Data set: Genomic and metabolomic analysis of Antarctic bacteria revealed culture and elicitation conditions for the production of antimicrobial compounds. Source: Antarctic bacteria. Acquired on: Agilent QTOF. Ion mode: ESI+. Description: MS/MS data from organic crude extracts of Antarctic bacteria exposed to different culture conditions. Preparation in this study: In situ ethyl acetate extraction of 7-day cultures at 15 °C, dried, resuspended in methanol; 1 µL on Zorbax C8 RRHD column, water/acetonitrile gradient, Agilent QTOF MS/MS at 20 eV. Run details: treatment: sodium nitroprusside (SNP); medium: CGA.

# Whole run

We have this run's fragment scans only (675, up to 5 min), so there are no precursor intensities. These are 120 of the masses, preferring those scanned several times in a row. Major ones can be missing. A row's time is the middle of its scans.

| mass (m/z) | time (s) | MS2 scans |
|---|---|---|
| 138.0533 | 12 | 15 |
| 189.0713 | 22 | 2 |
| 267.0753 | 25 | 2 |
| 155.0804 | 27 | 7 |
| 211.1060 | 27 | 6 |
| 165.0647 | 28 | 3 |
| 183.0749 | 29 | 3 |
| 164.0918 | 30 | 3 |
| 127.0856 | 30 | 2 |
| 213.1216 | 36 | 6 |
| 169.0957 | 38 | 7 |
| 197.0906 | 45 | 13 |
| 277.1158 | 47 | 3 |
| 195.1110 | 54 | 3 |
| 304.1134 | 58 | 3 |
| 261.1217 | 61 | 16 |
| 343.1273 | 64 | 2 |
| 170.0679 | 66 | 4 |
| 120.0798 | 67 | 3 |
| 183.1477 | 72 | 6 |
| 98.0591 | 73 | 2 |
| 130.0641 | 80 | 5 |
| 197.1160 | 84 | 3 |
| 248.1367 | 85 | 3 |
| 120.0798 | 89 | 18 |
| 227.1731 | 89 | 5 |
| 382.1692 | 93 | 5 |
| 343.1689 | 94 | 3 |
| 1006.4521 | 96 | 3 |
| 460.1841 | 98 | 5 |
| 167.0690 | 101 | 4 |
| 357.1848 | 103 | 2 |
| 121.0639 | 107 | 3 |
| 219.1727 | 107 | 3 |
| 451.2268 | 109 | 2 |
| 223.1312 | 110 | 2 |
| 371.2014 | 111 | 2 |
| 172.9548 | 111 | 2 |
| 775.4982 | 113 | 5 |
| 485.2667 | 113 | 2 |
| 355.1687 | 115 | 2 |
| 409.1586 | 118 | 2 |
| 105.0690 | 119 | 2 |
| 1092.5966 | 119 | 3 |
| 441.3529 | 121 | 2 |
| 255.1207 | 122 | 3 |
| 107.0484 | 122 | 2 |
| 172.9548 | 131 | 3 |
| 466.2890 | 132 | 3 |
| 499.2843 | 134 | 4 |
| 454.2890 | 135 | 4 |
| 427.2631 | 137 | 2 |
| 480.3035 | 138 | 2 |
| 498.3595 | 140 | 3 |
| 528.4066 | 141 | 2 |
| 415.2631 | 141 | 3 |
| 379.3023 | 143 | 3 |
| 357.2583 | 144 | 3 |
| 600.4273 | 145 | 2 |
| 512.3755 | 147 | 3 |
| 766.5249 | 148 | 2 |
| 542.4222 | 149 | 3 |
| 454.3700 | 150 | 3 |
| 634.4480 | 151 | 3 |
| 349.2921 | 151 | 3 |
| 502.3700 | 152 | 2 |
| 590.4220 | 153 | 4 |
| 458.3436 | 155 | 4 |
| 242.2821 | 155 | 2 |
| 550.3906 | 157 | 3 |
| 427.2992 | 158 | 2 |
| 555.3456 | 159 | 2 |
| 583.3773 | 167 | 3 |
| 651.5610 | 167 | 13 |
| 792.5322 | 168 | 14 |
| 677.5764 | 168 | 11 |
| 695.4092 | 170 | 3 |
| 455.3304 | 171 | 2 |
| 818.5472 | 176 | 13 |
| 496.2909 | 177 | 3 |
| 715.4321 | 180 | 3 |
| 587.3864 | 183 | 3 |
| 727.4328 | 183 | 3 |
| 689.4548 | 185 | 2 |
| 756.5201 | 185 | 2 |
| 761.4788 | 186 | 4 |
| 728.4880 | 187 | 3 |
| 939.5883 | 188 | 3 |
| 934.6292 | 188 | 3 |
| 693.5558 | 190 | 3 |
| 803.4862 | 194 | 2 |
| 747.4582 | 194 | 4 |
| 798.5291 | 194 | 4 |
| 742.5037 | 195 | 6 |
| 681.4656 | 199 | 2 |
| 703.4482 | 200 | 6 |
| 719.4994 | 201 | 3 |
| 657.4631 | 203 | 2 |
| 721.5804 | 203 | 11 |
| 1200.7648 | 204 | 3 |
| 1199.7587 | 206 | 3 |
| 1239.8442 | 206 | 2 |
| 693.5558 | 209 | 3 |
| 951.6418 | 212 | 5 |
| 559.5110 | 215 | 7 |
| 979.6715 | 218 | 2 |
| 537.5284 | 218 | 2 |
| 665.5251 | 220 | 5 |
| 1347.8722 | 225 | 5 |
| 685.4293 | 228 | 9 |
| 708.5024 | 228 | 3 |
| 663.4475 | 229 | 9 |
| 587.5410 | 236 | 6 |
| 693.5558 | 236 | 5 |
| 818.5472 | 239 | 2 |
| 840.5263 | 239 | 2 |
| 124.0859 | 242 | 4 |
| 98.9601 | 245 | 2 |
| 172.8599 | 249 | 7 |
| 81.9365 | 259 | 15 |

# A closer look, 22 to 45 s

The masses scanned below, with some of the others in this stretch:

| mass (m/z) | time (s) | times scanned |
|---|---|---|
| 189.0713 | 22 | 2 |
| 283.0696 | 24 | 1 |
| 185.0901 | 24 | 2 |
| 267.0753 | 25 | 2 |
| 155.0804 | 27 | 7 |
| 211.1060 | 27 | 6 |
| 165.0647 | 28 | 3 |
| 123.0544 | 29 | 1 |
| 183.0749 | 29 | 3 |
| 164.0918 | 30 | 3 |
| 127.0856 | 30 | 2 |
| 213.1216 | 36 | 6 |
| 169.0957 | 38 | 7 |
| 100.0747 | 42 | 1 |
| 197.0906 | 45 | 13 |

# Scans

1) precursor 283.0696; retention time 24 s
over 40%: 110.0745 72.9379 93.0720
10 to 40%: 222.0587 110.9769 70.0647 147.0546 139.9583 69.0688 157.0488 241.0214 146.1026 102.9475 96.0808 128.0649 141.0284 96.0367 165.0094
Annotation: Neutral losses: C3H6 to 241.0214. Fragments with one fitting formula: 96.0808 C6H10N+, 70.0647 C4H8N+, 69.0688 C5H9+. Often a marker: 70.0647 (proline immonium); isomers are possible.

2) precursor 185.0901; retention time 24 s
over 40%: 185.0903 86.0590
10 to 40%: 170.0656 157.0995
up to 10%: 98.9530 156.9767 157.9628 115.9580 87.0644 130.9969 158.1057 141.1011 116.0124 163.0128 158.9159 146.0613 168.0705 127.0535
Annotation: Ion formula C8H13N2O3+; adduct and structure open. A better scan would help confirm this.

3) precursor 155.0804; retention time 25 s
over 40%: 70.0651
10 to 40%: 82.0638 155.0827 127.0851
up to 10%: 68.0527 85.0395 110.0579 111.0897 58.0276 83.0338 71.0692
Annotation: Likely Cyclo-prolylglycine, O=C1NCC(=O)N2CCCC12 or a close isomer (C7H10N2O2, [M+H]+). (p = 0.86). Class: Carboxylic acids and derivatives.
Fragment ions: m/z 155.0827 C7H11N2O2+ (precursor); m/z 127.0851 C6H11N2O+; m/z 85.0395 C3H5N2O+; m/z 82.0638 C5H8N+; m/z 70.0651 C4H8N+

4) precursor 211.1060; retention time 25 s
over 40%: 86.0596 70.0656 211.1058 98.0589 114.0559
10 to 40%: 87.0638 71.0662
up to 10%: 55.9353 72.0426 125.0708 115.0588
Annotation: [M+H]+ of C10H14N2O3; a weak lead is Cyclic-Pro-hyp, O=C1C2CC(O)CN2C(=O)C2CCCN12 or something close to it. (p = 0.58). Class: Carboxylic acids and derivatives.
Fragment ions: m/z 211.1058 C10H15N2O3+ (precursor); m/z 125.0708 C6H9N2O+; m/z 114.0559 C5H8NO2+; m/z 98.0589 C5H8NO+; m/z 86.0596 C4H8NO+; m/z 72.0426 C3H6NO+; m/z 70.0656 C4H8N+

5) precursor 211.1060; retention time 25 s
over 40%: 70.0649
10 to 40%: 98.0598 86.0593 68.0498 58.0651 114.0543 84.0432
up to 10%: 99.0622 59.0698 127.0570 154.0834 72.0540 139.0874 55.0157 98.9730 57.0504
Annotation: [M+H]+ of C10H14N2O3; a weak lead is Cyclic-Pro-hyp, O=C1C2CC(O)CN2C(=O)C2CCCN12 or something close to it. (p = 0.57). Class: Carboxylic acids and derivatives.
Fragment ions: m/z 114.0543 C5H8NO2+; m/z 98.0598 C5H8NO+; m/z 86.0593 C4H8NO+; m/z 84.0432 C4H6NO+; m/z 70.0649 C4H8N+; m/z 68.0498 C4H6N+; m/z 58.0651 C3H8N+

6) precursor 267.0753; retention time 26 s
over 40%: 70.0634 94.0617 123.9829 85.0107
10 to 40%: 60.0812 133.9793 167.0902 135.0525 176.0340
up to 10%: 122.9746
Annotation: Tentative composition C10H16N2NaO3S+. A better scan would help confirm this. (p = 0.69).
Ranked candidates for C10H16N2O3S [M+Na]+: Cyclo(L-Pro-OMet), C[S+]([O-])CCC1NC(=O)C2CCCN2C1=O 0.26; none of these 0.74
Fragment ions: m/z 176.0340 C4H11NNaO3S+; m/z 135.0525 C5H8N2NaO+; m/z 123.9829 C3H3NNaOS+; m/z 94.0617 C4H9NNa+; m/z 85.0107 C4H5S+; m/z 70.0634 C4H8N+; m/z 60.0812 C3H10N+

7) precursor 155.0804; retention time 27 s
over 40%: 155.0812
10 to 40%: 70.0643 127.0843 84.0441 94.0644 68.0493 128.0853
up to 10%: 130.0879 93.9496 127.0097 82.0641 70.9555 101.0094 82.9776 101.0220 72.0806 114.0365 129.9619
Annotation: C7H11N2O2+; most likely C7H10N2O2 as [M+H]+. No structure assigned. (p = 0.79).
Ranked candidates for C7H10N2O2 [M+H]+: 1,4,5,6,7,8-hexahydro-[1,2]oxazolo[3,4-c]azepin-3-one, O=c1o[nH]c2c1CCCNC2 0.16; Cyclo-prolylglycine, O=C1NCC(=O)N2CCCC12 0.10; 1,4,5,6,7,8-hexahydro-[1,2]oxazolo[4,3-c]azepin-3-one, O=c1o[nH]c2c1CNCCC2 0.05; none of these 0.69
Fragment ions: m/z 155.0812 C7H11N2O2+ (precursor); m/z 94.0644 C6H8N+; m/z 84.0441 C4H6NO+; m/z 82.0641 C5H8N+; m/z 72.0806 C4H10N+; m/z 70.0643 C4H8N+; m/z 68.0493 C4H6N+

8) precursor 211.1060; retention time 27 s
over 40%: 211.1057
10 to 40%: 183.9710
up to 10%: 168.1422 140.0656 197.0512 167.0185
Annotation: Tentative composition C10H15N2O3+. A better scan would help confirm this.

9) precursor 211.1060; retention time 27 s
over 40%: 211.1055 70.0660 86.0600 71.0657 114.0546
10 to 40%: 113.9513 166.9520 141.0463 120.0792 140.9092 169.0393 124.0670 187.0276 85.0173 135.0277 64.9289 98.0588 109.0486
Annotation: Ion formula C10H15N2O3+; adduct and structure open. A better scan would help confirm this.

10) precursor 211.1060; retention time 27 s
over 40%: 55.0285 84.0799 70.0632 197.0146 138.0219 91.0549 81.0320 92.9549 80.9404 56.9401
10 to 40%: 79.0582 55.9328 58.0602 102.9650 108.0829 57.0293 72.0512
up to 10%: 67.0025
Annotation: Tentative composition C10H15N2O3+. A better scan would help confirm this. Some main peaks are unassigned, so the spectrum may be mixed.

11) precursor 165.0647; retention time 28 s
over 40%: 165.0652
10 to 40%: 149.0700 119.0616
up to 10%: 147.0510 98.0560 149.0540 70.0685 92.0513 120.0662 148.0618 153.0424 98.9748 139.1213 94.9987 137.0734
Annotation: C8H9N2O2+; most likely C8H8N2O2 as [M+H]+. No structure assigned.

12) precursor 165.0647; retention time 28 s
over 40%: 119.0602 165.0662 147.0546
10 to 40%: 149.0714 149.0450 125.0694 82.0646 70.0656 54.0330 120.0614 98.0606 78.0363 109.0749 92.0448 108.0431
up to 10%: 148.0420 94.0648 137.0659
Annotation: Ion formula C8H9N2O2+; adduct and structure open. (p = 0.93).
Fragment ions: m/z 165.0662 C8H9N2O2+ (precursor); m/z 147.0546 C8H7N2O+; m/z 119.0602 C7H7N2+; m/z 109.0749 C6H9N2+; m/z 108.0431 C6H6NO+; m/z 98.0606 C5H8NO+; m/z 94.0648 C6H8N+; m/z 82.0646 C5H8N+; m/z 54.0330 C3H4N+

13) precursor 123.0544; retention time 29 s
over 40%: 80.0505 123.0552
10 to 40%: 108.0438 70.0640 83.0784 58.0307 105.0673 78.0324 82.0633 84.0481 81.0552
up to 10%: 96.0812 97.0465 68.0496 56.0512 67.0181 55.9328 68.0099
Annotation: C6H7N2O+; most likely C6H6N2O as [M+H]+. No structure assigned.

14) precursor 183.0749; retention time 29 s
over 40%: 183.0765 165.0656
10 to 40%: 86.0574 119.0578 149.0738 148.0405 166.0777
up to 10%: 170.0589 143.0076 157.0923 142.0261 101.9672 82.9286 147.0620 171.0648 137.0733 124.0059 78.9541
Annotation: Tentative composition C8H11N2O3+. A better scan would help confirm this.

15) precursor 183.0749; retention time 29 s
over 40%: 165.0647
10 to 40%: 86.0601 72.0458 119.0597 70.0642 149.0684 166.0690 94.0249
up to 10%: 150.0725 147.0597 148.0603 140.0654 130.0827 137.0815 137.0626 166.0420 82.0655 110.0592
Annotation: C8H11N2O3+; most likely C8H10N2O3 as [M+H]+. No structure assigned. (p = 0.72).
Fragment ions: m/z 165.0647 C8H9N2O2+; m/z 119.0597 C7H7N2+; m/z 110.0592 C6H8NO+; m/z 86.0601 C4H8NO+; m/z 82.0655 C5H8N+; m/z 72.0458 C3H6NO+; m/z 70.0642 C4H8N+

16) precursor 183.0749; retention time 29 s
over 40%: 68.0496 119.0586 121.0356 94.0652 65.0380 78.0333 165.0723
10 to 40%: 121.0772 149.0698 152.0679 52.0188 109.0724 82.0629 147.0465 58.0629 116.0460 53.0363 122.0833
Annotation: Tentative composition C8H11N2O3+. Another ion of the same compound would help confirm this. (p = 0.72).
Fragment ions: m/z 121.0772 C7H9N2+; m/z 119.0586 C7H7N2+; m/z 94.0652 C6H8N+; m/z 78.0333 C5H4N+; m/z 68.0496 C4H6N+; m/z 65.0380 C5H5+; m/z 52.0188 C3H2N+

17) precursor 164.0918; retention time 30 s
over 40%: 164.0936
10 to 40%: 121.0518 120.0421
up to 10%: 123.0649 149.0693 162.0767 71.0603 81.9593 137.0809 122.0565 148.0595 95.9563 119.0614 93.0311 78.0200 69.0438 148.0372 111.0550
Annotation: Tentative: 6-dimethylaminopurine (C7H9N5, [M+H]+), c12nc[nH]c1ncnc2N(C)C, or a close isomer. Belongs to Organoheterocyclic compounds / Imidazopyrimidines.
Fragment ions: m/z 164.0936 C7H10N5+ (precursor); m/z 123.0649 C5H7N4+; m/z 121.0518 C5H5N4+; m/z 71.0603 C3H7N2+

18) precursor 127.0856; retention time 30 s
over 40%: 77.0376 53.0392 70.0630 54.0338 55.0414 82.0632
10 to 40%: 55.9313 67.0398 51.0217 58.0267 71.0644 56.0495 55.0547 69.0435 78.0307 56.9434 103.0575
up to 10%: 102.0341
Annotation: C6H11N2O+; most likely C6H10N2O as [M+H]+. No structure assigned. A better scan would help confirm this. (p = 0.81).
Fragment ions: m/z 82.0632 C5H8N+; m/z 69.0435 C3H5N2+; m/z 56.0495 C3H6N+; m/z 55.0547 C4H7+; m/z 54.0338 C3H4N+; m/z 53.0392 C4H5+; m/z 51.0217 C4H3+

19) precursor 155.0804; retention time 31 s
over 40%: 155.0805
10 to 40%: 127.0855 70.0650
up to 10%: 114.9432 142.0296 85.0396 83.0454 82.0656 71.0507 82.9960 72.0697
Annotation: [M+H]+ of C7H10N2O2; a weak lead is Cyclo-prolylglycine, O=C1NCC(=O)N2CCCC12 or something close to it. (p = 0.50).
Fragment ions: m/z 155.0805 C7H11N2O2+ (precursor); m/z 127.0855 C6H11N2O+; m/z 85.0396 C3H5N2O+; m/z 82.0656 C5H8N+; m/z 70.0650 C4H8N+

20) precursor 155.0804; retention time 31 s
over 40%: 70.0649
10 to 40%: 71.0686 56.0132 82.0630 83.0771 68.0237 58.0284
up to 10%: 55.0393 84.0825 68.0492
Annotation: [M+H]+ of C7H10N2O2; a weak lead is Cyclo-prolylglycine, O=C1NCC(=O)N2CCCC12 or something close to it. (p = 0.62). Class: Carboxylic acids and derivatives. A better scan would help confirm this.
Fragment ions: m/z 70.0649 C4H8N+; m/z 68.0492 C4H6N+; m/z 58.0284 C2H4NO+; m/z 56.0132 C2H2NO+

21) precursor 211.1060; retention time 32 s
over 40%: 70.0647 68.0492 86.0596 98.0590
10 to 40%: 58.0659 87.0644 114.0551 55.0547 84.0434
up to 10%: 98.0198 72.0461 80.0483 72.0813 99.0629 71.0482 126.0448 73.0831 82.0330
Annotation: C10H15N2O3+; most likely C10H14N2O3 as [M+H]+. No structure assigned. (p = 0.96). Class: Carboxylic acids and derivatives.
Ranked candidates for C10H14N2O3 [M+H]+: Cyclic-Pro-hyp, O=C1C2CC(O)CN2C(=O)C2CCCN12 0.47; none of these 0.53
Fragment ions: m/z 114.0551 C5H8NO2+; m/z 98.0590 C5H8NO+; m/z 86.0596 C4H8NO+; m/z 84.0434 C4H6NO+; m/z 80.0483 C5H6N+; m/z 72.0813 C4H10N+; m/z 71.0482 C4H7O+; m/z 70.0647 C4H8N+; m/z 68.0492 C4H6N+; m/z 58.0659 C3H8N+; m/z 55.0547 C4H7+

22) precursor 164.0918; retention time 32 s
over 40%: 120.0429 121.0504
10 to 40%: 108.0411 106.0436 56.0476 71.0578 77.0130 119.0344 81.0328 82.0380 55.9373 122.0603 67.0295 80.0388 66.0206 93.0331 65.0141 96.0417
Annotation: Tentatively 6-dimethylaminopurine, CN(C)c1ncnc2nc[nH]c12 (C7H9N5, [M+H]+). (p = 0.58). Class: Imidazopyrimidines.
Ranked candidates for C7H9N5 [M+H]+: 6-dimethylaminopurine, CN(C)c1ncnc2nc[nH]c12 0.58; none of these 0.42
Fragment ions: m/z 121.0504 C5H5N4+; m/z 119.0344 C5H3N4+; m/z 77.0130 C4HN2+; m/z 67.0295 C3H3N2+; m/z 65.0141 C3HN2+; m/z 56.0476 C3H6N+

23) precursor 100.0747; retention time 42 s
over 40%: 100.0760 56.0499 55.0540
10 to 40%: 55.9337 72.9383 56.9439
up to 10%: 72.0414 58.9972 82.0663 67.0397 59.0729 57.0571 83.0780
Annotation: Ion formula C5H10NO+; adduct and structure open. Possibly formed in the source. (p = 1.00).
Fragment ions: m/z 100.0760 C5H10NO+ (precursor); m/z 82.0663 C5H8N+; m/z 56.0499 C3H6N+; m/z 55.0540 C4H7+

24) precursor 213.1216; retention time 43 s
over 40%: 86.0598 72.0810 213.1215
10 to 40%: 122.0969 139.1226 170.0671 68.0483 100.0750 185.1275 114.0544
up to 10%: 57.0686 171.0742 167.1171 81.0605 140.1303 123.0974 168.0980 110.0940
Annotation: C10H17N2O3+; most likely C10H16N2O3 as [M+H]+. No structure assigned. (p = 0.98). Class: Carboxylic acids and derivatives.
Ranked candidates for C10H16N2O3 [M+H]+: CC(C)C1NC(=O)C2CC(O)CN2C1=O 0.48; CC(C)C1NC(=O)C2C(O)CCN2C1=O 0.06; none of these 0.46
Fragment ions: m/z 213.1215 C10H17N2O3+ (precursor); m/z 185.1275 C9H17N2O2+; m/z 171.0742 C7H11N2O3+; m/z 167.1171 C9H15N2O+; m/z 139.1226 C8H15N2+; m/z 122.0969 C8H12N+; m/z 114.0544 C5H8NO2+; m/z 100.0750 C5H10NO+; m/z 86.0598 C4H8NO+; m/z 72.0810 C4H10N+; m/z 68.0483 C4H6N+; m/z 57.0686 C4H9+

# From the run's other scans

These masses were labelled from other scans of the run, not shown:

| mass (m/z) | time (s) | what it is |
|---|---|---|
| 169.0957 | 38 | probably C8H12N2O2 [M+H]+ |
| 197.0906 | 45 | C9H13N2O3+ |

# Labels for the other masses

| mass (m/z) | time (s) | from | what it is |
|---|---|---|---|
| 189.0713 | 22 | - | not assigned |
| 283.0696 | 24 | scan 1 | not assigned |
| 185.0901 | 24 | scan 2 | probably C8H13N2O3+ |
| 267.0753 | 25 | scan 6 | tentatively C10H16N2NaO3S+ |
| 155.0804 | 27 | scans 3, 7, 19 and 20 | likely Cyclo-prolylglycine or an isomer, C7H10N2O2 [M+H]+ |
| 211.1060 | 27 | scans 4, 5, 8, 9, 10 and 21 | tentatively Cyclic-Pro-hyp or an isomer, C10H14N2O3 [M+H]+ |
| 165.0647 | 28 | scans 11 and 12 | probably C8H8N2O2 [M+H]+ |
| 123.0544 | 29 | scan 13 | probably C6H6N2O [M+H]+ |
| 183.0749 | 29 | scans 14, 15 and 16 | probably C8H10N2O3 [M+H]+ |
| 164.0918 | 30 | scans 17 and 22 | tentatively 6-dimethylaminopurine or an isomer, C7H9N5 [M+H]+ |
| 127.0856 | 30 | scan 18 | probably C6H10N2O [M+H]+ |
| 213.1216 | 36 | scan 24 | probably C10H16N2O3 [M+H]+ |
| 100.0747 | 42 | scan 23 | C5H10NO+ |